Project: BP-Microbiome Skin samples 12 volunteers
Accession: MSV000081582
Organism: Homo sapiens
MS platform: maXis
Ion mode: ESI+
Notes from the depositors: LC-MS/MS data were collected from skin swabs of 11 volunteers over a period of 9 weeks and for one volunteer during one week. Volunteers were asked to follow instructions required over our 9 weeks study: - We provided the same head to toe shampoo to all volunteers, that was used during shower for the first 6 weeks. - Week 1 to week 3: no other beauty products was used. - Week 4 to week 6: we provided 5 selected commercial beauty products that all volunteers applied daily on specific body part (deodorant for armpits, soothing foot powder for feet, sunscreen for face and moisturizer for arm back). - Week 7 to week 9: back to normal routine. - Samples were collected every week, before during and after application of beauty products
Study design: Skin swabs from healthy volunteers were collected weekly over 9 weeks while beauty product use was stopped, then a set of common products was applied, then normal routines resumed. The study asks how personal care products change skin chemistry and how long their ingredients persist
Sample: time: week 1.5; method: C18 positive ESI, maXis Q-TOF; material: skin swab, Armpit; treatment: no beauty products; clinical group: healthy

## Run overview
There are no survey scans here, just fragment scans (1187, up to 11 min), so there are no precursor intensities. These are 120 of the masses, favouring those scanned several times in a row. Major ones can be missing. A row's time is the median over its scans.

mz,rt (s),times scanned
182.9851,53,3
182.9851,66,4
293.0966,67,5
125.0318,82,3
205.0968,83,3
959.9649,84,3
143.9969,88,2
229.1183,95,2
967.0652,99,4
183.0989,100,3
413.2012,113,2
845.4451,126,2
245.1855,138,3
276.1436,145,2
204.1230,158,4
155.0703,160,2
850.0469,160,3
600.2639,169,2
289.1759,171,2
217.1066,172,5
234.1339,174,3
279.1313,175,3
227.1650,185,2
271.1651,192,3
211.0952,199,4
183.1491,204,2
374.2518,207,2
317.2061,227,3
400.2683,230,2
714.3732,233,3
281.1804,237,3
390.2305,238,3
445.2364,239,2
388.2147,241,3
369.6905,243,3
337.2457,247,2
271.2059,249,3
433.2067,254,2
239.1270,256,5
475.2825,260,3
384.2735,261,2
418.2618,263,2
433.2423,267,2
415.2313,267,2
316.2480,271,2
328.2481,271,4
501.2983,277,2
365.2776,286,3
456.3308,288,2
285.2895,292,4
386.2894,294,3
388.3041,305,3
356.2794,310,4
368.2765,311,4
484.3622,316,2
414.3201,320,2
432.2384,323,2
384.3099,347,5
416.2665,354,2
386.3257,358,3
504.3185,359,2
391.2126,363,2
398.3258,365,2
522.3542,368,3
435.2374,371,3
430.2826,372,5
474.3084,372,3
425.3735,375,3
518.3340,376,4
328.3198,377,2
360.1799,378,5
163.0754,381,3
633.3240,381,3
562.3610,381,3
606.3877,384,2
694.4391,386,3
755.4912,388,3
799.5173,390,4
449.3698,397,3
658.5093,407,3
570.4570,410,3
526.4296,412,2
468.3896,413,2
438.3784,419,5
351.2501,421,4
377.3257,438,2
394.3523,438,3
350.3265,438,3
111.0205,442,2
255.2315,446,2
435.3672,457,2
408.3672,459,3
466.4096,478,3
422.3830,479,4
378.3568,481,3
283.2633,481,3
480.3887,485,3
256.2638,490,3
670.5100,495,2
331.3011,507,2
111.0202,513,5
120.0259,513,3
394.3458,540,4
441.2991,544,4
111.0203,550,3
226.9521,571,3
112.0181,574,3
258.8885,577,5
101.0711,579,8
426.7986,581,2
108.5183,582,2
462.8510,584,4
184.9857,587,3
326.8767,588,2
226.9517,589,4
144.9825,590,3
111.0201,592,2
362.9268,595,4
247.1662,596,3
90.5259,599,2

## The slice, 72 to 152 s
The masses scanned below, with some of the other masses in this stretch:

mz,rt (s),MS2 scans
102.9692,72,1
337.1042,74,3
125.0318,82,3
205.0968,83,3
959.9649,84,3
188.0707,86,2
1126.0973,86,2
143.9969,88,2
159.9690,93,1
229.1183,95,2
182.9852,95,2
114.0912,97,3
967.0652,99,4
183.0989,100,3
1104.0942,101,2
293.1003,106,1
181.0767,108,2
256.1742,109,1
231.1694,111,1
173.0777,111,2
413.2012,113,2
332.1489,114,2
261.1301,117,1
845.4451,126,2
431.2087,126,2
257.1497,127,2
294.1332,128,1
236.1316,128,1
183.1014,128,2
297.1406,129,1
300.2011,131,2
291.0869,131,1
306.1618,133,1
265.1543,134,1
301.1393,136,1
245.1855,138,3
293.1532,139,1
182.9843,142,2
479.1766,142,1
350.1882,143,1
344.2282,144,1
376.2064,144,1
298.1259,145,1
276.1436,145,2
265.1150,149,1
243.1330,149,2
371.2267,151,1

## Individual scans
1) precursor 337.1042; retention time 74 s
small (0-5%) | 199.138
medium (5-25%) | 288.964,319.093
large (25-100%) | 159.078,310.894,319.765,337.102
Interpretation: Best ion formula, uncertain: C18H18NaO5+. This ion alone may not settle the call.

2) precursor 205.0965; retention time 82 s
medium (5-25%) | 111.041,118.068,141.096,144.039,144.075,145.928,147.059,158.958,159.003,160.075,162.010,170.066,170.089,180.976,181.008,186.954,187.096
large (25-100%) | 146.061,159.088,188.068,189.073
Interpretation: C11H13N2O2+; most likely C11H12N2O2 as [M+H]+. No structure assigned. Some main peaks are unassigned, so the spectrum may be mixed.

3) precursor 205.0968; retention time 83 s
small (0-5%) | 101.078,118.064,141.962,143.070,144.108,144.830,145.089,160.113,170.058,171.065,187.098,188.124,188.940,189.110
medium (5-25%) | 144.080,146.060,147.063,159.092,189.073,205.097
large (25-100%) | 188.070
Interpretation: Likely Tryptophan, NC(Cc1c[nH]c2ccccc12)C(=O)O (C11H12N2O2, [M+H]+). Estimated probability 0.72. Class: Indoles and derivatives. This scan alone may not settle the call.
Assigned peaks:
- 205.097 = C11H13N2O2+ (precursor)
- 188.070 = C11H10NO2+
- 159.092 = C10H11N2+ tryptophan immonium
- 146.060 = C9H8NO+
- 144.080 = C10H10N+
- 118.064 = C8H8N+ from *c1c[nH]c2ccccc12
Candidates for C11H12N2O2 [M+H]+, with the chance of each:
- 0.72 Tryptophan, NC(Cc1c[nH]c2ccccc12)C(=O)O
- 0.28 none of these

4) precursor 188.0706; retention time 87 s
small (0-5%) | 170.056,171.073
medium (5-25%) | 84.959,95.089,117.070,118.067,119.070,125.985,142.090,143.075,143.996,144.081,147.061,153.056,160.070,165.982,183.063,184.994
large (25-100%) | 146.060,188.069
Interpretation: Appears at about the same time as scan 3, and the two masses fit one molecule, C11H12N2O2, as [M+H]+ there and [M+H-NH3]+ here. The ion is then C11H10NO2+.

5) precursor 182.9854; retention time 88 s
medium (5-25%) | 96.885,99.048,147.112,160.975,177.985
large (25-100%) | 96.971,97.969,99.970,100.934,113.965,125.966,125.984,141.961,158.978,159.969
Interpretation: Reads as inorganic or metal-containing ion. This scan alone may not settle the call. Estimated probability 0.77.

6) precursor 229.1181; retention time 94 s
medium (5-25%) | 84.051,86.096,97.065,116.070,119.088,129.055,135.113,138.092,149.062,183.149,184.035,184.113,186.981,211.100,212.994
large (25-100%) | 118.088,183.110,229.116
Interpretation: Composition C10H17N2O4+; not identified further. This scan alone may not settle the call.

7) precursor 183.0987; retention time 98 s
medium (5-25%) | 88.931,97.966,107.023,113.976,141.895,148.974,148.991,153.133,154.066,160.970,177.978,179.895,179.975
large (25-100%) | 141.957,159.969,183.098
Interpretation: Reads as inorganic or metal-containing ion. This scan alone may not settle the call. Estimated probability 0.78.

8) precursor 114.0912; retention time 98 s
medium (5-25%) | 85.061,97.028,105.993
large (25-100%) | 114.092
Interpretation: Best ion formula, uncertain: C6H12NO+.

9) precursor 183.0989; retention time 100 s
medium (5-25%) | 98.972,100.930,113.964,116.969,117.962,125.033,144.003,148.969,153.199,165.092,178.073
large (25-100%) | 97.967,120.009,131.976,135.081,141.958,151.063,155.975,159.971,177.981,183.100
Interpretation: Reads as inorganic or metal-containing ion. This scan alone may not settle the call. Estimated probability 0.78.

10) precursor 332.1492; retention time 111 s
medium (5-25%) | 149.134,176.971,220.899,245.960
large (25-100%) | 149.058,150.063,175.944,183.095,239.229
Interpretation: Best ion formula, uncertain: C18H22NO5+. Some main peaks are unassigned, so the spectrum may be mixed.

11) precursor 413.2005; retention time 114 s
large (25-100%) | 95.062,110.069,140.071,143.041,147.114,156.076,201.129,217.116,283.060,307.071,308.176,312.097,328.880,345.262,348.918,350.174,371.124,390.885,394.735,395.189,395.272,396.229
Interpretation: Precursor loses H2O to 395.189. Formula: undetermined. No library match.

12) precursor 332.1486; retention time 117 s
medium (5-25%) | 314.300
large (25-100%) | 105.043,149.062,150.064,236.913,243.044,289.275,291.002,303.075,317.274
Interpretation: Best ion formula, uncertain: C18H22NO5+. This scan alone may not settle the call. Some main peaks are unassigned, so the spectrum may be mixed.

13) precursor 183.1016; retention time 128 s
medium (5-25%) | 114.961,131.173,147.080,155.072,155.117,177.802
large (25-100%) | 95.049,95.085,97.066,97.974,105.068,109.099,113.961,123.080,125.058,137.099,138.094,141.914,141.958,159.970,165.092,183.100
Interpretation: C10H15O3+; most likely C10H14O3 as [M+H]+. No structure assigned. Some main peaks are unassigned, so the spectrum may be mixed.

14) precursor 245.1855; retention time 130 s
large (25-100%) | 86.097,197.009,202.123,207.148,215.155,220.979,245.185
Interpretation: Composition C12H25N2O3+; not identified further. This scan alone may not settle the call.

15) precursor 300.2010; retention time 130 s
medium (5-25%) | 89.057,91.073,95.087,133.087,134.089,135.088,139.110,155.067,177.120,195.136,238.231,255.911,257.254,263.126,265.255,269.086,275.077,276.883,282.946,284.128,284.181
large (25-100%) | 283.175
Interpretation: Composition C12H30NO7+; not identified further. This scan alone may not settle the call.

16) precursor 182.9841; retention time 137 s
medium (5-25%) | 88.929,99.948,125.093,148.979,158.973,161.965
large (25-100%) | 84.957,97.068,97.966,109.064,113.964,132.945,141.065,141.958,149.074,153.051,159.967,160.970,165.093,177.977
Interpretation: Reads as inorganic or metal-containing ion. This scan alone may not settle the call. Estimated probability 0.77.

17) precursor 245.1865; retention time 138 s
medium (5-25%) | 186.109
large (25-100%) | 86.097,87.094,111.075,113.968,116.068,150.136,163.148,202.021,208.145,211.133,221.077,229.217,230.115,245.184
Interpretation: Best ion formula, uncertain: C12H25N2O3+. This scan alone may not settle the call. Some main peaks are unassigned, so the spectrum may be mixed.

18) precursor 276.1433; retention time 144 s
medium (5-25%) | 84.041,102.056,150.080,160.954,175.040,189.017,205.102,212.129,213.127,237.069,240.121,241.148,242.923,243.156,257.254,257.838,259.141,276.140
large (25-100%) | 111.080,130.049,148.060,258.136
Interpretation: Composition C12H22NO6+; not identified further. This scan alone may not settle the call.

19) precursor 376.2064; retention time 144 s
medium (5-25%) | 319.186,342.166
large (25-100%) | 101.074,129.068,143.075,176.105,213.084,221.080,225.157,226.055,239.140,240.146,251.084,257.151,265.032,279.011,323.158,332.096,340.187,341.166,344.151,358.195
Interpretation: Precursor loses H2O to 358.195, 2 H2O to 340.187. Formula: undetermined. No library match.

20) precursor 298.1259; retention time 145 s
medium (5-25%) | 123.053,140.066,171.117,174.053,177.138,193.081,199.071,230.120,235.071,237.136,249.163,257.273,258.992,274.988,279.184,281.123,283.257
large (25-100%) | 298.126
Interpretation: Composition C12H21NNaO6+; not identified further. This ion alone may not settle the call.

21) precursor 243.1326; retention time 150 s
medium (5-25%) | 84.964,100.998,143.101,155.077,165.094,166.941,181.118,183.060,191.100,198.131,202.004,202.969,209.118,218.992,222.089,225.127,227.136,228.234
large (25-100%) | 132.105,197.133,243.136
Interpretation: Composition C11H19N2O4+; not identified further. This scan alone may not settle the call. Some main peaks are unassigned, so the spectrum may be mixed.

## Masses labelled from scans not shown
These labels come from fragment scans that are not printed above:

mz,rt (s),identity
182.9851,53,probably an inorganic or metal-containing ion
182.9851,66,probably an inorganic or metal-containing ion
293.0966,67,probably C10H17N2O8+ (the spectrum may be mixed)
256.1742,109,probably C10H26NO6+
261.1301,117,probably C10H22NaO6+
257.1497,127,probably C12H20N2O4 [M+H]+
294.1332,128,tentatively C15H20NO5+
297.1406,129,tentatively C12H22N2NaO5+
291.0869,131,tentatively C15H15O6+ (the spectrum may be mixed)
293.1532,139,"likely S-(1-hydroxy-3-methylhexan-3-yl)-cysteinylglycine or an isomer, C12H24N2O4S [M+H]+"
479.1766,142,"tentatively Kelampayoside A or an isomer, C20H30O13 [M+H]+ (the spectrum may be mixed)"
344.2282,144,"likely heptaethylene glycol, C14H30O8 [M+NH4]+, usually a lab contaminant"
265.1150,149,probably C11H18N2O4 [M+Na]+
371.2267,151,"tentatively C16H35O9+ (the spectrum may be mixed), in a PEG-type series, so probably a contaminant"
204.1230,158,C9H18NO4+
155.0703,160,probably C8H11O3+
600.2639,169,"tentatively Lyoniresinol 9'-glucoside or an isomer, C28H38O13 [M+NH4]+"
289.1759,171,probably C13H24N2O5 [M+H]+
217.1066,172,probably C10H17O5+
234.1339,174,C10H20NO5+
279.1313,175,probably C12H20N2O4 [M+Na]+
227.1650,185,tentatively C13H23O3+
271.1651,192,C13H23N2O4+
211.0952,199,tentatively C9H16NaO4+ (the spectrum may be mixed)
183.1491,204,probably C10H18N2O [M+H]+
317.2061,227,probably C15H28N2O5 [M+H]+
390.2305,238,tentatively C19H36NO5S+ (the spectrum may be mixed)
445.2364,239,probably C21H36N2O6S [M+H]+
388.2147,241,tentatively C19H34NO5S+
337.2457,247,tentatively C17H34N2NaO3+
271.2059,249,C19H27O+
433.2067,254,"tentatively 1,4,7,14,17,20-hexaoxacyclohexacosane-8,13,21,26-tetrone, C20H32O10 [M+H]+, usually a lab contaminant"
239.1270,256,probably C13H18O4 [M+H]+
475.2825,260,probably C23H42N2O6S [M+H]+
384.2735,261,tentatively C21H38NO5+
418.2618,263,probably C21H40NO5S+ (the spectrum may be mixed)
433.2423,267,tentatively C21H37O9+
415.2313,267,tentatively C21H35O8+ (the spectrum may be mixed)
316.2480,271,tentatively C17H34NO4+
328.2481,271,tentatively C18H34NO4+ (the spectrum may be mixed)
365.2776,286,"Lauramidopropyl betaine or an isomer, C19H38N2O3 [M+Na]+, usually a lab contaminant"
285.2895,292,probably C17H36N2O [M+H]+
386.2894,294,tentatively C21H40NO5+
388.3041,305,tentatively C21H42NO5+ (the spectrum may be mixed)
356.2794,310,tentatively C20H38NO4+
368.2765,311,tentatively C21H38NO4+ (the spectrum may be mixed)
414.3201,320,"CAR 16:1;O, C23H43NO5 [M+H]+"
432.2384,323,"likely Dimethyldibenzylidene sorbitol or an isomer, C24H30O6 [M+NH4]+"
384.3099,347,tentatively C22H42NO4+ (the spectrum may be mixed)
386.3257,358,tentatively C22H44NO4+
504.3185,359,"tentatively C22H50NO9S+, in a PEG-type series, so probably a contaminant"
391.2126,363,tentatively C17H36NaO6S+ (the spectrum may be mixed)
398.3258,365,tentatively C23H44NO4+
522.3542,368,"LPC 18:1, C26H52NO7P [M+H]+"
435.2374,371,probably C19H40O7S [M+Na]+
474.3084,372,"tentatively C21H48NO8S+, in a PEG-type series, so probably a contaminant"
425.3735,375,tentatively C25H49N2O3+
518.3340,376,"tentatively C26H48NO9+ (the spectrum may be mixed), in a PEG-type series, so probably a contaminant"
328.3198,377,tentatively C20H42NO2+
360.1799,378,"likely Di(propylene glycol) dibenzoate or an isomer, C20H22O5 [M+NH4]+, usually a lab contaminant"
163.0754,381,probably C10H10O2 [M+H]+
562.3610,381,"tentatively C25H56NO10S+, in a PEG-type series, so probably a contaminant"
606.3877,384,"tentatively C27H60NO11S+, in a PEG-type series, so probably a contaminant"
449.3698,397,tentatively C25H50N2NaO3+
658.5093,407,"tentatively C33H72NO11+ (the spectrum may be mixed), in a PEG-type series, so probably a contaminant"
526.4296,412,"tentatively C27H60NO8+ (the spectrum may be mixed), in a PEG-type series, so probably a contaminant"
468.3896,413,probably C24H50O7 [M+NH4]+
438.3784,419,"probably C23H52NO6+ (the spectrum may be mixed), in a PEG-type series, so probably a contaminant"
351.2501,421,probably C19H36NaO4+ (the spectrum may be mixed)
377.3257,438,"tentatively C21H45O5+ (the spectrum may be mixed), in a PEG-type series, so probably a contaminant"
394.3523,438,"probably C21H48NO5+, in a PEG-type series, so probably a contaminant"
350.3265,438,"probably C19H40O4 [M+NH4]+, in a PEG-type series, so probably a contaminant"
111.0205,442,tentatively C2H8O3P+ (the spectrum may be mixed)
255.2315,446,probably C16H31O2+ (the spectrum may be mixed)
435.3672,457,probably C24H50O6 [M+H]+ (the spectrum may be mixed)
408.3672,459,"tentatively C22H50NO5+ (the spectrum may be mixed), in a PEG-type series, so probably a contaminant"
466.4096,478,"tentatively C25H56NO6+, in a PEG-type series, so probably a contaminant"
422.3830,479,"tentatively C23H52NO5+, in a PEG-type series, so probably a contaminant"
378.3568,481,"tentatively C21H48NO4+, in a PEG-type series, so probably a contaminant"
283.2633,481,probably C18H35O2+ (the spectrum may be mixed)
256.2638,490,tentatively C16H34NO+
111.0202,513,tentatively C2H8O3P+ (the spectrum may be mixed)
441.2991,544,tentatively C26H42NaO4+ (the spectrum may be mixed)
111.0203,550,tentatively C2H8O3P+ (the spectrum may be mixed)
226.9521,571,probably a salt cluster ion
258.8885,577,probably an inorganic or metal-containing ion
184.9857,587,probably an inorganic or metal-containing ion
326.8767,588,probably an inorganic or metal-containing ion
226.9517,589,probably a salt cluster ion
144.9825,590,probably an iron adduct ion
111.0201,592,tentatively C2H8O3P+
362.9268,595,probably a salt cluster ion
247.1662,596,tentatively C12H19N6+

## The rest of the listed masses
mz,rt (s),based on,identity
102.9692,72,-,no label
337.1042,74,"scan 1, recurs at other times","tentatively C18H18NaO5+ (perhaps background, or a peak's tail)"
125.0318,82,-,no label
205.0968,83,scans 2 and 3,"likely Tryptophan, C11H12N2O2 [M+H]+"
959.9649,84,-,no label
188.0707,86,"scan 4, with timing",probably [M+H-NH3]+ of the molecule that gives 205.0968 (likely Tryptophan)
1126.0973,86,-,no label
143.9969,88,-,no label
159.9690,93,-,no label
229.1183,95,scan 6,probably C10H17N2O4+
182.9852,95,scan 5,probably an inorganic or metal-containing ion
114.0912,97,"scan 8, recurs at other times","tentatively C6H12NO+ (perhaps background, or a peak's tail)"
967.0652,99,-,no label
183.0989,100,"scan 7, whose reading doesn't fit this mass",no label
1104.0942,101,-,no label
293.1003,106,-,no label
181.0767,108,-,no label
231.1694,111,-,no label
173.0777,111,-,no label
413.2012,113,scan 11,no label
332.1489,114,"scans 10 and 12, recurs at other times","tentatively C18H22NO5+ (the spectrum may be mixed) (perhaps background, or a peak's tail)"
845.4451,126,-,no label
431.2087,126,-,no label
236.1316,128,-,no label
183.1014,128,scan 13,probably C10H14O3 [M+H]+ (the spectrum may be mixed)
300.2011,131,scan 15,probably C12H30NO7+
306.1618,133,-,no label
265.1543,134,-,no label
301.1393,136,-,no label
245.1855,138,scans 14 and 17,probably C12H25N2O3+
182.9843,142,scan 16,probably an inorganic or metal-containing ion
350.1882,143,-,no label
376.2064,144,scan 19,no label
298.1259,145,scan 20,probably C12H21NNaO6+
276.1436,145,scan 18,probably C12H22NO6+
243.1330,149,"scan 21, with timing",probably [M+H]+ of the molecule that gives 265.1150 (C11H18N2O4)
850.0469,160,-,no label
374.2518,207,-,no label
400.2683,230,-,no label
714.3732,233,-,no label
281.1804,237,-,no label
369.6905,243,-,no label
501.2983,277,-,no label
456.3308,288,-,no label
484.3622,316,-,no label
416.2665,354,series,"probably an ethoxylated polymer, in a series 44.026 Da apart in neutral mass"
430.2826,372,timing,probably [M+NH4]+ of the molecule that gives 435.2374 (C19H40O7S)
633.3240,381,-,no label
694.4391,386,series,"probably an ethoxylated polymer, in a series 44.026 Da apart in neutral mass"
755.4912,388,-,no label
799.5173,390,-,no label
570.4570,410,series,"probably an ethoxylated polymer, in a series 44.026 Da apart in neutral mass"
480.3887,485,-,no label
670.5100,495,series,"probably an ethoxylated polymer, in a series 44.026 Da apart in neutral mass"
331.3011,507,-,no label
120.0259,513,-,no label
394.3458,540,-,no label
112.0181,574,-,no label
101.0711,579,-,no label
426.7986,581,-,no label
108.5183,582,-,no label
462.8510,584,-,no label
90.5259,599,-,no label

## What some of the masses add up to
- At 83 s, 2 masses probably come from one molecule, likely Tryptophan (C11H12N2O2): 205.0968 [M+H]+ and 188.0707 [M+H-NH3]+.
- At 149 s, 2 masses probably come from one molecule, C11H18N2O4: 265.1150 [M+Na]+ and 243.1330 [M+H]+.
- At 371 s, 2 masses probably come from one molecule, C19H40O7S: 435.2374 [M+Na]+ and 430.2826 [M+NH4]+.